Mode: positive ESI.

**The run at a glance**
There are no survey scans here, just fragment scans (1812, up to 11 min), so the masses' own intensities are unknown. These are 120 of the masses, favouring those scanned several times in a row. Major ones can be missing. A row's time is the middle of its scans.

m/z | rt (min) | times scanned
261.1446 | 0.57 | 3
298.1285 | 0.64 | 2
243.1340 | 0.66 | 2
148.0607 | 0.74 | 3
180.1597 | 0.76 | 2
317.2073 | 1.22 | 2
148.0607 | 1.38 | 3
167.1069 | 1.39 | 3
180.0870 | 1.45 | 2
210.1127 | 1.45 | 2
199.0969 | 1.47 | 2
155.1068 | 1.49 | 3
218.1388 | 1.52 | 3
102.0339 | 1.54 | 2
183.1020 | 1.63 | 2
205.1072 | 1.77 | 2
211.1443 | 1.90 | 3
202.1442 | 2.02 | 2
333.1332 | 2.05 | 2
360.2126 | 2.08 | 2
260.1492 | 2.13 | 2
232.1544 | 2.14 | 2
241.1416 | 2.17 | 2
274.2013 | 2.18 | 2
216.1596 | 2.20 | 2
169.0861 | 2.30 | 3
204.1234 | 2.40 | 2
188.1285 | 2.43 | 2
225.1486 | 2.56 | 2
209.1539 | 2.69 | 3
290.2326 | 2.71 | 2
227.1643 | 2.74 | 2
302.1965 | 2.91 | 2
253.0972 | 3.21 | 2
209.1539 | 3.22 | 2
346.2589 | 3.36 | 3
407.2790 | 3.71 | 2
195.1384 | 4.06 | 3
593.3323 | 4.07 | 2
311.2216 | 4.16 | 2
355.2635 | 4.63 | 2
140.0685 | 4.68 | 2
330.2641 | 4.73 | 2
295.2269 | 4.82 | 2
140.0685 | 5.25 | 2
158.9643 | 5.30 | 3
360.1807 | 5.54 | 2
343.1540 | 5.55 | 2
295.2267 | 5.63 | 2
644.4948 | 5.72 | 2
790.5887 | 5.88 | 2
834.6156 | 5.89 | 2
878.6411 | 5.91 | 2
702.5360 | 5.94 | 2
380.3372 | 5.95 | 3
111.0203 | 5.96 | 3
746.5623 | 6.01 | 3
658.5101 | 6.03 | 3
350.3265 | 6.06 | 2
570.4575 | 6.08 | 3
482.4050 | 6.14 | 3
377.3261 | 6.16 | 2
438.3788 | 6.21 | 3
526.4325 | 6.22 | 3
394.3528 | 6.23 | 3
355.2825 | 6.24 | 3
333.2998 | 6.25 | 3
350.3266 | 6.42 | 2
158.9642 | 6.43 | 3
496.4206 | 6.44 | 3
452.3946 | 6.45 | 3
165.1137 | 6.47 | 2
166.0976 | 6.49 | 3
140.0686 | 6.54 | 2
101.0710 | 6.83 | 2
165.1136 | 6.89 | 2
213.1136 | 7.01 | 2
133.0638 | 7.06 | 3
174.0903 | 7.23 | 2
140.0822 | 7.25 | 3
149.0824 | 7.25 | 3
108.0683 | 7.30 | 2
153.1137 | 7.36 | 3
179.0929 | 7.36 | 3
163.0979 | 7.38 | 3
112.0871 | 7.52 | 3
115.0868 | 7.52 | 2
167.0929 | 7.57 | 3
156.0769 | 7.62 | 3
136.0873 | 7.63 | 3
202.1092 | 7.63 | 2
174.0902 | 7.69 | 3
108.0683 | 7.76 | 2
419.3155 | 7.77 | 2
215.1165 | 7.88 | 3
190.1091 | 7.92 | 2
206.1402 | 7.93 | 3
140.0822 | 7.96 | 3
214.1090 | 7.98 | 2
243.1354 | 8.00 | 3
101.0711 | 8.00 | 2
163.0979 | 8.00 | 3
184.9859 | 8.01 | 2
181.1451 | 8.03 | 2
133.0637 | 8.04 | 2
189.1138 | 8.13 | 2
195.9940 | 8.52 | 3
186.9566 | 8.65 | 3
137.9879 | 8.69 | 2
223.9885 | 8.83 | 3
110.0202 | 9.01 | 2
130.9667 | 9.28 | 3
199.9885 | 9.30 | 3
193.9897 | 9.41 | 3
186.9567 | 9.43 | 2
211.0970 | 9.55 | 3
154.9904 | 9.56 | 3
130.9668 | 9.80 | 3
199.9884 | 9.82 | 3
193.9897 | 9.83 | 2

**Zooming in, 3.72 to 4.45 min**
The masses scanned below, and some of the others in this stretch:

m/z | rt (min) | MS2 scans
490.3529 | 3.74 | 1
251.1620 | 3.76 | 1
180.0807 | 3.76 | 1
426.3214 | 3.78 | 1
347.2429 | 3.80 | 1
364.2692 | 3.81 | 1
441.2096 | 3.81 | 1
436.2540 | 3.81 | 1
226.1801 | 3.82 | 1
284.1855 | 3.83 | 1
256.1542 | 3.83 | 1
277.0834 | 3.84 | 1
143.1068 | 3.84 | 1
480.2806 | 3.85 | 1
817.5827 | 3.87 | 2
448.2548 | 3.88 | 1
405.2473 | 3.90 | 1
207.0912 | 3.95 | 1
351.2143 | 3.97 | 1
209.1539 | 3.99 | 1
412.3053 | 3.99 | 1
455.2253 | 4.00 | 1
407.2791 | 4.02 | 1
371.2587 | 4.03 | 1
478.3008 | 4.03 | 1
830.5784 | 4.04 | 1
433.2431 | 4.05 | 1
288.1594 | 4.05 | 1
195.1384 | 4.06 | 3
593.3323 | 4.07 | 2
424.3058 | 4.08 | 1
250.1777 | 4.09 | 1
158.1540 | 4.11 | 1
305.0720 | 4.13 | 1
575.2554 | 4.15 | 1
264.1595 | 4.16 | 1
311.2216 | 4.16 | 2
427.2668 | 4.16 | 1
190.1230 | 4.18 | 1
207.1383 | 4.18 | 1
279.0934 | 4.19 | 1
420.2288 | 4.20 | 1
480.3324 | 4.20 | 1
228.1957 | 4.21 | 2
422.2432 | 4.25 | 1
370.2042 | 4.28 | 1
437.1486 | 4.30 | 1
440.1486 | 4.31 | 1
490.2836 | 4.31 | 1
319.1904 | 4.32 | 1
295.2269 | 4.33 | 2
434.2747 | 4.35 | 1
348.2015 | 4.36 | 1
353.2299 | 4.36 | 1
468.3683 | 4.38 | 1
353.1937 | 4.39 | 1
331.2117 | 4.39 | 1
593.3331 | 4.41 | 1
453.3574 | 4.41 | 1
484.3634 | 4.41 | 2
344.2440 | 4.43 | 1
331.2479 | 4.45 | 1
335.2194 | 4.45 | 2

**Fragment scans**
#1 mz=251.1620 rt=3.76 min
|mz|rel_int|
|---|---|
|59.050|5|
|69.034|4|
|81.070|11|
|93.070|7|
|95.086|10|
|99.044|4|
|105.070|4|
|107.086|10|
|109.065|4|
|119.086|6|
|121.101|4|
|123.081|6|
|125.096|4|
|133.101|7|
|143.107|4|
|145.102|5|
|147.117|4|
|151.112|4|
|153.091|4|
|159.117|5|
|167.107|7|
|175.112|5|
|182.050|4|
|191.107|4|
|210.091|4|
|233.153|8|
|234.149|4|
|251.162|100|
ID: Best ion formula, uncertain: C13H24NaO3+. A better scan would help confirm this.
Peak assignments: m/z 251.162 C13H24NaO3+ (precursor); m/z 167.107 C10H15O2+; m/z 159.117 C12H15+; m/z 153.091 C9H13O2+; m/z 151.112 C10H15O+; m/z 147.117 C11H15+; m/z 145.102 C11H13+; m/z 143.107 C8H15O2+; m/z 133.101 C10H13+; m/z 125.096 C8H13O+; m/z 123.081 C8H11O+; m/z 121.101 C9H13+; m/z 119.086 C9H11+; m/z 109.065 C7H9O+; m/z 107.086 C8H11+; m/z 105.070 C8H9+; m/z 99.044 C5H7O2+; m/z 95.086 C7H11+; m/z 93.070 C7H9+; m/z 81.070 C6H9+; m/z 69.034 C4H5O+; m/z 59.050 C3H7O+

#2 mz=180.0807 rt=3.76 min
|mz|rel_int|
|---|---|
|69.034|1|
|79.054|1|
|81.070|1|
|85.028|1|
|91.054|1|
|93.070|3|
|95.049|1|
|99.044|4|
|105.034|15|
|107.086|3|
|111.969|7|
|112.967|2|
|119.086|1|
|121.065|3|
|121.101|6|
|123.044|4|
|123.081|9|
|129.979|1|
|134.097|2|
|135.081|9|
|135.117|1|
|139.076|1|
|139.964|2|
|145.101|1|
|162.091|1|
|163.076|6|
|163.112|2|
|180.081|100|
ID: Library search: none. Formula: undetermined.

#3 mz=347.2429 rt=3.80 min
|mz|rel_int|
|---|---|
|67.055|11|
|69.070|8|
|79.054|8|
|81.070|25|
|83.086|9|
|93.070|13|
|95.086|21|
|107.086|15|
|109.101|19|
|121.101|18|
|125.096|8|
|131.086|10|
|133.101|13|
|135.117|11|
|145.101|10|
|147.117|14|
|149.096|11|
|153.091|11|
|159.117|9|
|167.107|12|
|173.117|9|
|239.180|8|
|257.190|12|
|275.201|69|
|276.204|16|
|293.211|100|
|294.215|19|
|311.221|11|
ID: C18H35O6+; most likely C18H34O6 as [M+H]+. No structure assigned. Class: Fatty Acyls.
Peak assignments: m/z 311.221 C18H31O4+ loss of 2 H2O; m/z 293.211 C18H29O3+ loss of 3 H2O; m/z 275.201 C18H27O2+; m/z 257.190 C18H25O+; m/z 173.117 C9H17O3+; m/z 167.107 C10H15O2+; m/z 159.117 C12H15+; m/z 153.091 C9H13O2+; m/z 149.096 C10H13O+; m/z 147.117 C11H15+; m/z 145.101 C11H13+; m/z 135.117 C10H15+; m/z 133.101 C10H13+; m/z 131.086 C10H11+; m/z 125.096 C8H13O+; m/z 121.101 C9H13+; m/z 109.101 C8H13+; m/z 107.086 C8H11+; m/z 95.086 C7H11+; m/z 93.070 C7H9+; m/z 83.086 C6H11+; m/z 81.070 C6H9+; m/z 79.054 C6H7+; m/z 69.070 C5H9+; m/z 67.055 C5H7+

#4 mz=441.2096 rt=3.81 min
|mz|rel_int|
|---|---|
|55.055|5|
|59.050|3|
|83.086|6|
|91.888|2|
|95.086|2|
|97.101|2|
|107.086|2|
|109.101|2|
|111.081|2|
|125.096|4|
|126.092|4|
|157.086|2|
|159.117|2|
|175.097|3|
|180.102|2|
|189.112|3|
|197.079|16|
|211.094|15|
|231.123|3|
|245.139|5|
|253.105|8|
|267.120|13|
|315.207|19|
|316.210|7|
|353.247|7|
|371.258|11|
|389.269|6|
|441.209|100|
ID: Composition C20H34NaO9+; not identified further. Class: Glycerolipids.
Peak assignments: m/z 441.209 C20H34NaO9+ (precursor); m/z 267.120 C12H20NaO5+; m/z 253.105 C11H18NaO5+; m/z 245.139 C12H21O5+; m/z 231.123 C11H19O5+; m/z 211.094 C9H16NaO4+; m/z 197.079 C8H14NaO4+; m/z 189.112 C9H17O4+; m/z 175.097 C8H15O4+; m/z 159.117 C12H15+; m/z 157.086 C8H13O3+; m/z 125.096 C8H13O+; m/z 111.081 C7H11O+; m/z 109.101 C8H13+; m/z 107.086 C8H11+; m/z 97.101 C7H13+; m/z 95.086 C7H11+; m/z 83.086 C6H11+; m/z 59.050 C3H7O+; m/z 55.055 C4H7+

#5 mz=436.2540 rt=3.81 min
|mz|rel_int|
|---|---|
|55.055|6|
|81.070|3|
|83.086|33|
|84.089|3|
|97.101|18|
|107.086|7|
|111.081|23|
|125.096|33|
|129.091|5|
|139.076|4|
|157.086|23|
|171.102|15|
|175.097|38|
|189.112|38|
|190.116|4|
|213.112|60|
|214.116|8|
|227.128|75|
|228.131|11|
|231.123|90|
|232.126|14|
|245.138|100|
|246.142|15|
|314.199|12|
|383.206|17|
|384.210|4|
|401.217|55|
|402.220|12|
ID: Best ion formula, uncertain: C20H38NO9+.
Peak assignments: m/z 401.217 C20H33O8+ loss of H2O + NH3; m/z 383.206 C20H31O7+ loss of 2 H2O + NH3; m/z 245.138 C12H21O5+; m/z 231.123 C11H19O5+; m/z 227.128 C12H19O4+; m/z 213.112 C11H17O4+; m/z 189.112 C9H17O4+; m/z 175.097 C8H15O4+; m/z 171.102 C9H15O3+; m/z 157.086 C8H13O3+; m/z 129.091 C7H13O2+; m/z 125.096 C8H13O+; m/z 111.081 C7H11O+; m/z 107.086 C8H11+; m/z 97.101 C7H13+; m/z 83.086 C6H11+; m/z 55.055 C4H7+

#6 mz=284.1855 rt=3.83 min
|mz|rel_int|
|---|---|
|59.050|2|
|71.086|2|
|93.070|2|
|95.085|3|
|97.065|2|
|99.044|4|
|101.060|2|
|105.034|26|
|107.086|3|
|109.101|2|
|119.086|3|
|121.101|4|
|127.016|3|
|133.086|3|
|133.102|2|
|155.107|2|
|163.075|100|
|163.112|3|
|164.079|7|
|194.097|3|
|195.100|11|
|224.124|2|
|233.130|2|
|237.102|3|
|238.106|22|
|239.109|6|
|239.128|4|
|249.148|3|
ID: Best ion formula, uncertain: C15H26NO4+. A better scan would help confirm this. Much of the strong signal is not assigned to this ion.

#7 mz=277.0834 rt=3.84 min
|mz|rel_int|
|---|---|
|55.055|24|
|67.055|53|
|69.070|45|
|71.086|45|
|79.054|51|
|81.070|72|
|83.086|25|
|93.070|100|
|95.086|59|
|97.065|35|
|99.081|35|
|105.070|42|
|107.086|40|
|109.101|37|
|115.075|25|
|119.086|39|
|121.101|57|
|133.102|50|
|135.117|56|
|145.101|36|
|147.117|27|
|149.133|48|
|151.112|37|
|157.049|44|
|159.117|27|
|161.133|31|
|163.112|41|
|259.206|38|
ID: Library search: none. Formula candidates: C11H18O6P+ 0.51. If right, neutral C11H17O6P, [M+H]+. Under C11H18O6P+: fragments: 151.112 C10H15O+, 147.117 C11H15+, 145.101 C11H13+, 135.117 C10H15+, 133.102 C10H13+, 121.101 C9H13+, 119.086 C9H11+, 115.075 C6H11O2+, 109.101 C8H13+, 107.086 C8H11+, 105.070 C8H9+, 99.081 C6H11O+, 97.065 C6H9O+, 95.086 C7H11+, 93.070 C7H9+, 83.086 C6H11+, 81.070 C6H9+, 79.054 C6H7+, 71.086 C5H11+, 69.070 C5H9+, 67.055 C5H7+, 55.055 C4H7+.

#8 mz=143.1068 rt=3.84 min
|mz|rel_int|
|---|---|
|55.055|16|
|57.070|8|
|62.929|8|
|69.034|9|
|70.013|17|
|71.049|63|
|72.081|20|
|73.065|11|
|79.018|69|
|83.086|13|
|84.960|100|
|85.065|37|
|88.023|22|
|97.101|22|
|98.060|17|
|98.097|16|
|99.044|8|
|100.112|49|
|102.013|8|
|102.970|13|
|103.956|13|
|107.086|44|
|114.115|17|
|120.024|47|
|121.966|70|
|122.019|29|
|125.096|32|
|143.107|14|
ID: Best ion formula, uncertain: C8H15O2+. Much of the strong signal is not assigned to this ion.

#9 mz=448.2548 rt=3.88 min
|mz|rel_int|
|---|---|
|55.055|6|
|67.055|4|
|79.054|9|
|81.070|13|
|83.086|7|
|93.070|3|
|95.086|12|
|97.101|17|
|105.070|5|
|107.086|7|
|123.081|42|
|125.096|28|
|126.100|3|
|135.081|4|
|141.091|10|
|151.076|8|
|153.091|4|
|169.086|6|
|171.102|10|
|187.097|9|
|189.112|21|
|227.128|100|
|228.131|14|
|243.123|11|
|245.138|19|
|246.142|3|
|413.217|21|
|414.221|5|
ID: Best ion formula, uncertain: C21H38NO9+.
Peak assignments: m/z 413.217 C21H33O8+ loss of H2O + NH3; m/z 245.138 C12H21O5+; m/z 243.123 C12H19O5+; m/z 227.128 C12H19O4+; m/z 189.112 C9H17O4+; m/z 187.097 C9H15O4+; m/z 171.102 C9H15O3+; m/z 169.086 C9H13O3+; m/z 151.076 C9H11O2+; m/z 141.091 C8H13O2+; m/z 125.096 C8H13O+; m/z 123.081 C8H11O+; m/z 107.086 C8H11+; m/z 105.070 C8H9+; m/z 97.101 C7H13+; m/z 95.086 C7H11+; m/z 83.086 C6H11+; m/z 81.070 C6H9+; m/z 79.054 C6H7+; m/z 55.055 C4H7+

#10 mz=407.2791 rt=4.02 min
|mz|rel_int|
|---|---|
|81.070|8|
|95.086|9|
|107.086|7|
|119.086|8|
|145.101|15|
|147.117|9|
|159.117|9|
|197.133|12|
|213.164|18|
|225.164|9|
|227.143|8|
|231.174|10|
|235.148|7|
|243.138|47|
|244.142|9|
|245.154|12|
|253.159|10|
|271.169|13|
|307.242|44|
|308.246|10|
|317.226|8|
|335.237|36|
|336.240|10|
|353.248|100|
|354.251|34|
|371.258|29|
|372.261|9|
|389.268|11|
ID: Level 2: 3-alpha-7-beta-12-keto | C24H38O5 | [M+H]+ | O=C(O)CCC(C)C1CCC2C3C(O)CC4CC(O)CCC4(C)C3CC(=O)C12C. Class: Lipids and lipid-like molecules / Steroids and steroid derivatives.
Peak assignments: m/z 389.268 C24H37O4+ loss of H2O; m/z 371.258 C24H35O3+ loss of 2 H2O; m/z 353.248 C24H33O2+ loss of 3 H2O; m/z 335.237 C24H31O+; m/z 317.226 C24H29+; m/z 307.242 C23H31+; m/z 245.154 C16H21O2+; m/z 231.174 C16H23O+; m/z 213.164 C16H21+; m/z 197.133 C15H17+; m/z 159.117 C12H15+; m/z 147.117 C11H15+; m/z 145.101 C11H13+; m/z 119.086 C9H11+; m/z 107.086 C8H11+; m/z 95.086 C7H11+; m/z 81.070 C6H9+

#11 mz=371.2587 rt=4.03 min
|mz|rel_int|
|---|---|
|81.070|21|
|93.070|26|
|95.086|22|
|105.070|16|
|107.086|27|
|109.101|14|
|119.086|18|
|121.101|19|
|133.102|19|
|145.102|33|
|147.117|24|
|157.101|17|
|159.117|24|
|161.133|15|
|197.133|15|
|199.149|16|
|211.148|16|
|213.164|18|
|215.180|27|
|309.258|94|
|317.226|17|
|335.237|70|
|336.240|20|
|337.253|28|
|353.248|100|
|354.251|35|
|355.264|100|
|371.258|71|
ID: Elutes with scan 10, and the two masses fit one molecule, C24H38O5, as [M+H]+ there and [M+H-2H2O]+ here. That would make the ion C24H35O3+.
Peak assignments: m/z 371.258 C24H35O3+ (precursor); m/z 353.248 C24H33O2+ loss of H2O; m/z 335.237 C24H31O+ loss of 2 H2O; m/z 317.226 C24H29+ loss of 3 H2O; m/z 309.258 C23H33+ loss of CH2O3; m/z 215.180 C16H23+; m/z 213.164 C16H21+; m/z 211.148 C16H19+; m/z 199.149 C15H19+; m/z 197.133 C15H17+; m/z 161.133 C12H17+; m/z 159.117 C12H15+; m/z 157.101 C12H13+; m/z 147.117 C11H15+; m/z 145.102 C11H13+; m/z 133.102 C10H13+; m/z 121.101 C9H13+; m/z 119.086 C9H11+; m/z 109.101 C8H13+; m/z 107.086 C8H11+; m/z 105.070 C8H9+; m/z 95.086 C7H11+; m/z 93.070 C7H9+; m/z 81.070 C6H9+

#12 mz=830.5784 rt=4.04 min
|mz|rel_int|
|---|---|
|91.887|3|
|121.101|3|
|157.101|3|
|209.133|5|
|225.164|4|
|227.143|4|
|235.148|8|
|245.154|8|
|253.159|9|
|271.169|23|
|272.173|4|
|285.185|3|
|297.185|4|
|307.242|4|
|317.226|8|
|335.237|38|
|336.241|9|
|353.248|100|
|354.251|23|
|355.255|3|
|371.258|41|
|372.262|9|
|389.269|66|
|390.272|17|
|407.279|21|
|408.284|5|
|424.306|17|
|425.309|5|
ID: Elutes with scan 10, and the two masses fit one molecule, C24H38O5, as [M+H]+ there and [2M+NH4]+ here. So this ion is probably C48H80NO10+.
Peak assignments: m/z 424.306 C24H42NO5+; m/z 407.279 C24H39O5+; m/z 389.269 C24H37O4+; m/z 371.258 C24H35O3+; m/z 353.248 C24H33O2+; m/z 335.237 C24H31O+; m/z 317.226 C24H29+; m/z 307.242 C23H31+; m/z 297.185 C20H25O2+; m/z 271.169 C18H23O2+; m/z 253.159 C18H21O+; m/z 245.154 C16H21O2+; m/z 235.148 C18H19+; m/z 227.143 C16H19O+; m/z 209.133 C16H17+

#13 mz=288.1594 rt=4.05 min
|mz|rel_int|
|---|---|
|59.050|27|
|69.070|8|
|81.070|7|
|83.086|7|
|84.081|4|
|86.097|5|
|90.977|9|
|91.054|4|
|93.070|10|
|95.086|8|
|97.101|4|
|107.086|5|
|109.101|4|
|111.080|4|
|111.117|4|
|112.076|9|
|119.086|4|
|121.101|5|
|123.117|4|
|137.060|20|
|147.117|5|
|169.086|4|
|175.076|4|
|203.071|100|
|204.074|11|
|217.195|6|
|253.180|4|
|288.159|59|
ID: Composition C17H22NO3+; not identified further. A better scan would help confirm this.
Peak assignments: m/z 288.159 C17H22NO3+ (precursor); m/z 203.071 C12H11O3+ loss of C5H11N; m/z 169.086 C9H13O3+; m/z 147.117 C11H15+; m/z 137.060 C8H9O2+; m/z 121.101 C9H13+; m/z 119.086 C9H11+; m/z 112.076 C6H10NO+; m/z 111.080 C7H11O+; m/z 107.086 C8H11+; m/z 97.101 C7H13+; m/z 95.086 C7H11+; m/z 93.070 C7H9+; m/z 86.097 C5H12N+; m/z 84.081 C5H10N+; m/z 83.086 C6H11+; m/z 81.070 C6H9+; m/z 69.070 C5H9+; m/z 59.050 C3H7O+

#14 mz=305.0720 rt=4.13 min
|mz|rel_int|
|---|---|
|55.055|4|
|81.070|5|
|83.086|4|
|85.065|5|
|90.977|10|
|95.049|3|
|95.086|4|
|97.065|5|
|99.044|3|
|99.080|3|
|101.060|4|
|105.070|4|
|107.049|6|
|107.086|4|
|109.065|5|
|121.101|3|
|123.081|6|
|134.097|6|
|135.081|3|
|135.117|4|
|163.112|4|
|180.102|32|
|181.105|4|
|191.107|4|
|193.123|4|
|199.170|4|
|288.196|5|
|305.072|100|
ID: Composition C16H14N2NaOS+; not identified further. This ion alone may not settle the call.

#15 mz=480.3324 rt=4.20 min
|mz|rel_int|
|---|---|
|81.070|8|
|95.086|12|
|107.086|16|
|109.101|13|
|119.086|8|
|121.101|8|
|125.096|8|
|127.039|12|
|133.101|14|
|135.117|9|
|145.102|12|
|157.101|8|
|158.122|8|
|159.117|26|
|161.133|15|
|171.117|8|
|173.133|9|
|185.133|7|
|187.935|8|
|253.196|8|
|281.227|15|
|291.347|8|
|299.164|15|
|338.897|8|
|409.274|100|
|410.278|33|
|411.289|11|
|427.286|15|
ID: C27H46NO6+; most likely C27H42O6 as [M+NH4]+. No structure assigned. Class: Steroids and steroid derivatives.
Peak assignments: m/z 427.286 C27H39O4+ loss of 2 H2O + NH3; m/z 409.274 C27H37O3+; m/z 253.196 C19H25+; m/z 185.133 C14H17+; m/z 173.133 C13H17+; m/z 171.117 C13H15+; m/z 161.133 C12H17+; m/z 159.117 C12H15+; m/z 157.101 C12H13+; m/z 145.102 C11H13+; m/z 135.117 C10H15+; m/z 133.101 C10H13+; m/z 127.039 C6H7O3+; m/z 125.096 C8H13O+; m/z 121.101 C9H13+; m/z 119.086 C9H11+; m/z 109.101 C8H13+; m/z 107.086 C8H11+; m/z 95.086 C7H11+; m/z 81.070 C6H9+

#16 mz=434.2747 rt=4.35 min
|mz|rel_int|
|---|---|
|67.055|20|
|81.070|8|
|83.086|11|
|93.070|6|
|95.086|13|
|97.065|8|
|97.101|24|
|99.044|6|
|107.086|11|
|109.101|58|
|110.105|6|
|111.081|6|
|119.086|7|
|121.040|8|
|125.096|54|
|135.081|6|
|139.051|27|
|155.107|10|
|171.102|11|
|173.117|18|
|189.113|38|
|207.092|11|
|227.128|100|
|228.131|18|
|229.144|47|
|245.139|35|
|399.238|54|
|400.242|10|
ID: Best ion formula, uncertain: C21H40NO8+.
Peak assignments: m/z 399.238 C21H35O7+ loss of H2O + NH3; m/z 245.139 C12H21O5+; m/z 229.144 C12H21O4+; m/z 227.128 C12H19O4+; m/z 189.113 C9H17O4+; m/z 173.117 C9H17O3+; m/z 171.102 C9H15O3+; m/z 155.107 C9H15O2+; m/z 135.081 C9H11O+; m/z 125.096 C8H13O+; m/z 119.086 C9H11+; m/z 111.081 C7H11O+; m/z 109.101 C8H13+; m/z 107.086 C8H11+; m/z 99.044 C5H7O2+; m/z 97.101 C7H13+; m/z 97.065 C6H9O+; m/z 95.086 C7H11+; m/z 93.070 C7H9+; m/z 83.086 C6H11+; m/z 81.070 C6H9+; m/z 67.055 C5H7+

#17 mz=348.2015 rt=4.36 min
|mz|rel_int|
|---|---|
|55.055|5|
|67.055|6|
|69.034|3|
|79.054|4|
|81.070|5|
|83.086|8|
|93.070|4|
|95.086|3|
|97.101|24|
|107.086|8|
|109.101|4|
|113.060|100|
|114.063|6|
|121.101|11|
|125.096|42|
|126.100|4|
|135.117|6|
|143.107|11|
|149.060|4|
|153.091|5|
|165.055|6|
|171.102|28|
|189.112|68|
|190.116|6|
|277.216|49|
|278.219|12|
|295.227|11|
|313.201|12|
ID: C16H30NO7+; most likely C16H26O7 as [M+NH4]+. No structure assigned.
Peak assignments: m/z 189.112 C9H17O4+; m/z 171.102 C9H15O3+; m/z 165.055 C9H9O3+; m/z 153.091 C9H13O2+; m/z 143.107 C8H15O2+; m/z 135.117 C10H15+; m/z 125.096 C8H13O+; m/z 121.101 C9H13+; m/z 113.060 C6H9O2+; m/z 107.086 C8H11+; m/z 97.101 C7H13+; m/z 93.070 C7H9+; m/z 83.086 C6H11+; m/z 81.070 C6H9+; m/z 67.055 C5H7+; m/z 55.055 C4H7+

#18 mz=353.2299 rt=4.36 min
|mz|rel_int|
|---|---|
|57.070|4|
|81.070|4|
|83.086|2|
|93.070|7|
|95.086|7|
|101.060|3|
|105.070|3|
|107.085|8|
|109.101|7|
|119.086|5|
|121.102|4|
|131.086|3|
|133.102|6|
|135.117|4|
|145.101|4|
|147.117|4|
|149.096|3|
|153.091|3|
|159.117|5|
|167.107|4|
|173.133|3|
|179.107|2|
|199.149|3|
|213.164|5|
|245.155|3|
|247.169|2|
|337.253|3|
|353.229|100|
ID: C18H34NaO5+; most likely C18H34O5 as [M+Na]+. No structure assigned. A better scan would help confirm this.
Peak assignments: m/z 353.229 C18H34NaO5+ (precursor); m/z 247.169 C16H23O2+; m/z 213.164 C16H21+; m/z 199.149 C15H19+; m/z 179.107 C11H15O2+; m/z 173.133 C13H17+; m/z 167.107 C10H15O2+; m/z 159.117 C12H15+; m/z 153.091 C9H13O2+; m/z 149.096 C10H13O+; m/z 147.117 C11H15+; m/z 145.101 C11H13+; m/z 135.117 C10H15+; m/z 133.102 C10H13+; m/z 131.086 C10H11+; m/z 121.102 C9H13+; m/z 119.086 C9H11+; m/z 109.101 C8H13+; m/z 107.085 C8H11+; m/z 105.070 C8H9+; m/z 101.060 C5H9O2+; m/z 95.086 C7H11+; m/z 93.070 C7H9+; m/z 83.086 C6H11+; m/z 81.070 C6H9+; m/z 57.070 C4H9+

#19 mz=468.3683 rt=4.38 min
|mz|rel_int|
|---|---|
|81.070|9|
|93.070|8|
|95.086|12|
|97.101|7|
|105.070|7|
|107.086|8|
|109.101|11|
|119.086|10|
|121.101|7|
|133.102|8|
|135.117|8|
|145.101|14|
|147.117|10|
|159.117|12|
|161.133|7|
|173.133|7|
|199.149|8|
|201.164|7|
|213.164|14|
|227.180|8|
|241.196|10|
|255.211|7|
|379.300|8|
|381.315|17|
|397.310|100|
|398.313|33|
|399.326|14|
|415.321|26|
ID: Likely trihydroxycholestanoic acid, CC(CCCC(C)C1CCC2C3C(O)CC4CC(O)CCC4(C)C3CC(O)C12C)C(=O)O (C27H46O5, [M+NH4]+).
Candidates for C27H46O5 [M+NH4]+, with the chance of each: trihydroxycholestanoic acid, CC(CCCC(C)C1CCC2C3C(O)CC4CC(O)CCC4(C)C3CC(O)C12C)C(=O)O (76%); CC(CCCC(C)C1CC(O)C2C3C(O)CC4CC(O)CCC4(C)C3CCC12C)C(=O)O (3%); not listed (21%)
Peak assignments: m/z 415.321 C27H43O3+ loss of 2 H2O + NH3; m/z 397.310 C27H41O2+; m/z 379.300 C27H39O+; m/z 255.211 C19H27+; m/z 241.196 C18H25+; m/z 227.180 C17H23+; m/z 213.164 C16H21+; m/z 201.164 C15H21+; m/z 199.149 C15H19+; m/z 173.133 C13H17+; m/z 161.133 C12H17+; m/z 159.117 C12H15+; m/z 147.117 C11H15+; m/z 145.101 C11H13+; m/z 135.117 C10H15+; m/z 133.102 C10H13+; m/z 121.101 C9H13+; m/z 119.086 C9H11+; m/z 109.101 C8H13+; m/z 107.086 C8H11+; m/z 105.070 C8H9+; m/z 97.101 C7H13+; m/z 95.086 C7H11+; m/z 93.070 C7H9+; m/z 81.070 C6H9+

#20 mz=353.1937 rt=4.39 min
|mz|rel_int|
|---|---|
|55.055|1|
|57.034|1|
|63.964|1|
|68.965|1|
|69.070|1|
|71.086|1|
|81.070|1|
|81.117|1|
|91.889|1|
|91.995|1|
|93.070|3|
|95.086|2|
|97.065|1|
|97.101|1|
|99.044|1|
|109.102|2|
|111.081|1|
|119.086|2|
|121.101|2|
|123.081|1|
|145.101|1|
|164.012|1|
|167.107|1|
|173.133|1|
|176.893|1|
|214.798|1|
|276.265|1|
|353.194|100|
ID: C17H30NaO6+; most likely C17H30O6 as [M+Na]+. No structure assigned. This ion alone may not settle the call.
Peak assignments: m/z 353.194 C17H30NaO6+ (precursor); m/z 173.133 C13H17+; m/z 167.107 C10H15O2+; m/z 145.101 C11H13+; m/z 123.081 C8H11O+; m/z 121.101 C9H13+; m/z 119.086 C9H11+; m/z 111.081 C7H11O+; m/z 109.102 C8H13+; m/z 99.044 C5H7O2+; m/z 97.101 C7H13+; m/z 97.065 C6H9O+; m/z 95.086 C7H11+; m/z 93.070 C7H9+; m/z 81.070 C6H9+; m/z 71.086 C5H11+; m/z 69.070 C5H9+; m/z 57.034 C3H5O+; m/z 55.055 C4H7+

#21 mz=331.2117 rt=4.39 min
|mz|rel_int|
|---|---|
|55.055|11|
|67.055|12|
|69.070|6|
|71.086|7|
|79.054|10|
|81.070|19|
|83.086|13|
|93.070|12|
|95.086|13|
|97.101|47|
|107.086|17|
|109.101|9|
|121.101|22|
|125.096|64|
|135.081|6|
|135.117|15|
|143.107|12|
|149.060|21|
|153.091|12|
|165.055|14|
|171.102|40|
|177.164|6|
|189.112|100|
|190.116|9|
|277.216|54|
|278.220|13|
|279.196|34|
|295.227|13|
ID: Comes out with scan 20, and together they fit one molecule, C17H30O6, as [M+Na]+ there and [M+H]+ here. So this ion is probably C17H31O6+.
Peak assignments: m/z 189.112 C9H17O4+; m/z 177.164 C13H21+; m/z 171.102 C9H15O3+; m/z 165.055 C9H9O3+; m/z 153.091 C9H13O2+; m/z 149.060 C9H9O2+; m/z 143.107 C8H15O2+; m/z 135.117 C10H15+; m/z 135.081 C9H11O+; m/z 125.096 C8H13O+; m/z 121.101 C9H13+; m/z 109.101 C8H13+; m/z 107.086 C8H11+; m/z 97.101 C7H13+; m/z 95.086 C7H11+; m/z 93.070 C7H9+; m/z 83.086 C6H11+; m/z 81.070 C6H9+; m/z 79.054 C6H7+; m/z 71.086 C5H11+; m/z 69.070 C5H9+; m/z 67.055 C5H7+; m/z 55.055 C4H7+

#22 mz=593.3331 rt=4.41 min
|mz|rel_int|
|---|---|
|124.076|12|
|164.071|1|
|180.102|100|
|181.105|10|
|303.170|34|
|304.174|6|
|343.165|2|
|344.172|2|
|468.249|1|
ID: [M+H]+ of C33H44N4O6; best candidate, uncertain: Urobilinogen, CCC1=C(C)C(Cc2[nH]c(Cc3[nH]c(CC4NC(=O)C(C)=C4CC)c(C)c3CCC(=O)O)c(CCC(=O)O)c2C)NC1=O.
Candidates for C33H44N4O6 [M+H]+, with the chance of each: Urobilinogen, CCC1=C(C)C(Cc2[nH]c(Cc3[nH]c(CC4NC(=O)C(C)=C4CC)c(C)c3CCC(=O)O)c(CCC(=O)O)c2C)NC1=O (65%); CCC1=C(C)C(Cc2[nH]c(Cc3[nH]c(CC4NC(=O)C(CC)=C4C)c(C)c3CCC(=O)O)c(CCC(=O)O)c2C)NC1=O (6%); not listed (29%)
Peak assignments: m/z 303.170 C17H23N2O3+; m/z 180.102 C10H14NO2+; m/z 124.076 C7H10NO+

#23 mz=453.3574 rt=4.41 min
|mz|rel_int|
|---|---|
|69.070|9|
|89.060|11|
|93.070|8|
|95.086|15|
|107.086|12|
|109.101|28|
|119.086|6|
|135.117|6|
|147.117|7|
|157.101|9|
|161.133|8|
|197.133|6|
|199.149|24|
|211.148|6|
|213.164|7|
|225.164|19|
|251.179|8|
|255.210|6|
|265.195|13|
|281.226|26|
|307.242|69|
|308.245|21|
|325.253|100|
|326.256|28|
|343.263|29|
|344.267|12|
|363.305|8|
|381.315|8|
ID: Composition C27H49O5+; not identified further. Much of the strong signal is not assigned to this ion.

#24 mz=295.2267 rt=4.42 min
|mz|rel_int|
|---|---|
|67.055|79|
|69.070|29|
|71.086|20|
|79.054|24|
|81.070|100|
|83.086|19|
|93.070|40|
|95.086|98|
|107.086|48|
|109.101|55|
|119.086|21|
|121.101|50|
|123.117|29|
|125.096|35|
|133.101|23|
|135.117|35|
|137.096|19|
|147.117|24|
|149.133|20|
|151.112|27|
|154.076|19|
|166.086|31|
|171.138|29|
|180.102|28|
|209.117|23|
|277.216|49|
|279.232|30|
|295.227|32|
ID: C18H31O3+; most likely C18H30O3 as [M+H]+. No structure assigned.
Peak assignments: m/z 295.227 C18H31O3+ (precursor); m/z 277.216 C18H29O2+ loss of H2O; m/z 209.117 C12H17O3+ loss of C6H14; m/z 171.138 C10H19O2+; m/z 151.112 C10H15O+; m/z 149.133 C11H17+; m/z 147.117 C11H15+; m/z 137.096 C9H13O+; m/z 135.117 C10H15+; m/z 133.101 C10H13+; m/z 125.096 C8H13O+; m/z 123.117 C9H15+; m/z 121.101 C9H13+; m/z 119.086 C9H11+; m/z 109.101 C8H13+; m/z 107.086 C8H11+; m/z 95.086 C7H11+; m/z 93.070 C7H9+; m/z 83.086 C6H11+; m/z 81.070 C6H9+; m/z 79.054 C6H7+; m/z 71.086 C5H11+; m/z 69.070 C5H9+; m/z 67.055 C5H7+

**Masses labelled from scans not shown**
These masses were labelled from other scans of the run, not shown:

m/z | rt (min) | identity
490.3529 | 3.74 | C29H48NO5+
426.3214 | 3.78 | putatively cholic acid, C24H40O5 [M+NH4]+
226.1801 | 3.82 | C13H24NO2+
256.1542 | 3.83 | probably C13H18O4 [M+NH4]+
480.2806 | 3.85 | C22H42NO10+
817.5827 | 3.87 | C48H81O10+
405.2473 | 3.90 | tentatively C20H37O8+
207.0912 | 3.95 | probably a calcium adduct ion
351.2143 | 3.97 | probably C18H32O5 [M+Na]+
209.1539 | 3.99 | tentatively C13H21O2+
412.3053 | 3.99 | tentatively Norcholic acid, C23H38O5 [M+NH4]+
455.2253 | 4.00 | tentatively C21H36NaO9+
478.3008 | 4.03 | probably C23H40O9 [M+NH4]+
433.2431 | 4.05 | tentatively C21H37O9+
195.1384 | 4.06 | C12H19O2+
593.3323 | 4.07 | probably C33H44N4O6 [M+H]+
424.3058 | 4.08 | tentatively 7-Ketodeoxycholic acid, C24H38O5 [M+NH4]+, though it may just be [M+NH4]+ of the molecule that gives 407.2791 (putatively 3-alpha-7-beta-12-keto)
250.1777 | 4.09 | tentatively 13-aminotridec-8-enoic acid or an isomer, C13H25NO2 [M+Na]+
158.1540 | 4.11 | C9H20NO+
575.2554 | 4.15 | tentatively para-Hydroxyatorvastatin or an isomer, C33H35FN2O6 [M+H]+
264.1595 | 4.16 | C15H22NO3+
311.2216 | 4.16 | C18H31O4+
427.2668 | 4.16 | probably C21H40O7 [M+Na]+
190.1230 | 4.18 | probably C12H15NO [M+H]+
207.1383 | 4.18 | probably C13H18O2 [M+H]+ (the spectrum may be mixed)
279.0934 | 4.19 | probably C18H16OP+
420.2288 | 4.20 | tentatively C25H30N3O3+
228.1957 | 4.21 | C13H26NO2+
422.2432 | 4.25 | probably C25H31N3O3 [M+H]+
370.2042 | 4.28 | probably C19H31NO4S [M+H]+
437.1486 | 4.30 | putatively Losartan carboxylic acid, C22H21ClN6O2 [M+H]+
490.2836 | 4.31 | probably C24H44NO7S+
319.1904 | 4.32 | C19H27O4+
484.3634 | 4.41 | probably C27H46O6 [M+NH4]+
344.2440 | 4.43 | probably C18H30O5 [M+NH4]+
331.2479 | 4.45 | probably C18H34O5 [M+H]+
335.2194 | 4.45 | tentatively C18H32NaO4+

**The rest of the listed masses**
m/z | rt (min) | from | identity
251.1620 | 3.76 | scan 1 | tentatively C13H24NaO3+
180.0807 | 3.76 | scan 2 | unlabelled
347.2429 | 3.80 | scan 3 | probably C18H34O6 [M+H]+
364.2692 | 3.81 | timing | probably [M+NH4]+ of the molecule that gives 347.2429 (C18H34O6)
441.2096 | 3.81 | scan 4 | C20H34NaO9+
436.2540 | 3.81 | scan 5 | tentatively C20H38NO9+
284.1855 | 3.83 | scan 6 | tentatively C15H26NO4+ (the spectrum may be mixed)
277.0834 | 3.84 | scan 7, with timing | probably [M+K]+ of the molecule that gives 256.1542 (C13H18O4)
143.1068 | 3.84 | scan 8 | tentatively C8H15O2+ (the spectrum may be mixed)
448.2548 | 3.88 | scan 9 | tentatively C21H38NO9+
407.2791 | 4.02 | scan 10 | putatively 3-alpha-7-beta-12-keto, C24H38O5 [M+H]+
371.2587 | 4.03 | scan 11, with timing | probably [M+H-2H2O]+ of the molecule that gives 407.2791 (putatively 3-alpha-7-beta-12-keto)
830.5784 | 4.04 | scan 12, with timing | probably [2M+NH4]+ of the molecule that gives 407.2791 (putatively 3-alpha-7-beta-12-keto)
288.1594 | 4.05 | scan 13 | probably C17H22NO3+
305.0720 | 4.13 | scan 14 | probably C16H14N2NaOS+
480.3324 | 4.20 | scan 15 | probably C27H42O6 [M+NH4]+
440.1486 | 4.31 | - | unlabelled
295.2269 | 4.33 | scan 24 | probably C18H30O3 [M+H]+
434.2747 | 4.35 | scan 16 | tentatively C21H40NO8+
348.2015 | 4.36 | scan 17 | probably C16H26O7 [M+NH4]+
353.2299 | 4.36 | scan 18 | probably C18H34O5 [M+Na]+
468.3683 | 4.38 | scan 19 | likely trihydroxycholestanoic acid, C27H46O5 [M+NH4]+
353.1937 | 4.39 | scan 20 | probably C17H30O6 [M+Na]+
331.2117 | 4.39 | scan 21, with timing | probably [M+H]+ of the molecule that gives 353.1937 (C17H30O6)
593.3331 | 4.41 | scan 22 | tentatively Urobilinogen, C33H44N4O6 [M+H]+
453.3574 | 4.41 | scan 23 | probably C27H49O5+ (the spectrum may be mixed)

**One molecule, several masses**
- At 3.80 min, 2 masses probably come from one molecule, C18H34O6: 347.2429 [M+H]+ and 364.2692 [M+NH4]+.
- At 3.83 min, 2 masses probably come from one molecule, C13H18O4: 256.1542 [M+NH4]+ and 277.0834 [M+K]+.
- At 4.02 min, 3 masses probably come from one molecule, putatively 3-alpha-7-beta-12-keto (C24H38O5): 407.2791 [M+H]+, 371.2587 [M+H-2H2O]+ and 830.5784 [2M+NH4]+.
- At 4.39 min, 2 masses probably come from one molecule, C17H30O6: 353.1937 [M+Na]+ and 331.2117 [M+H]+.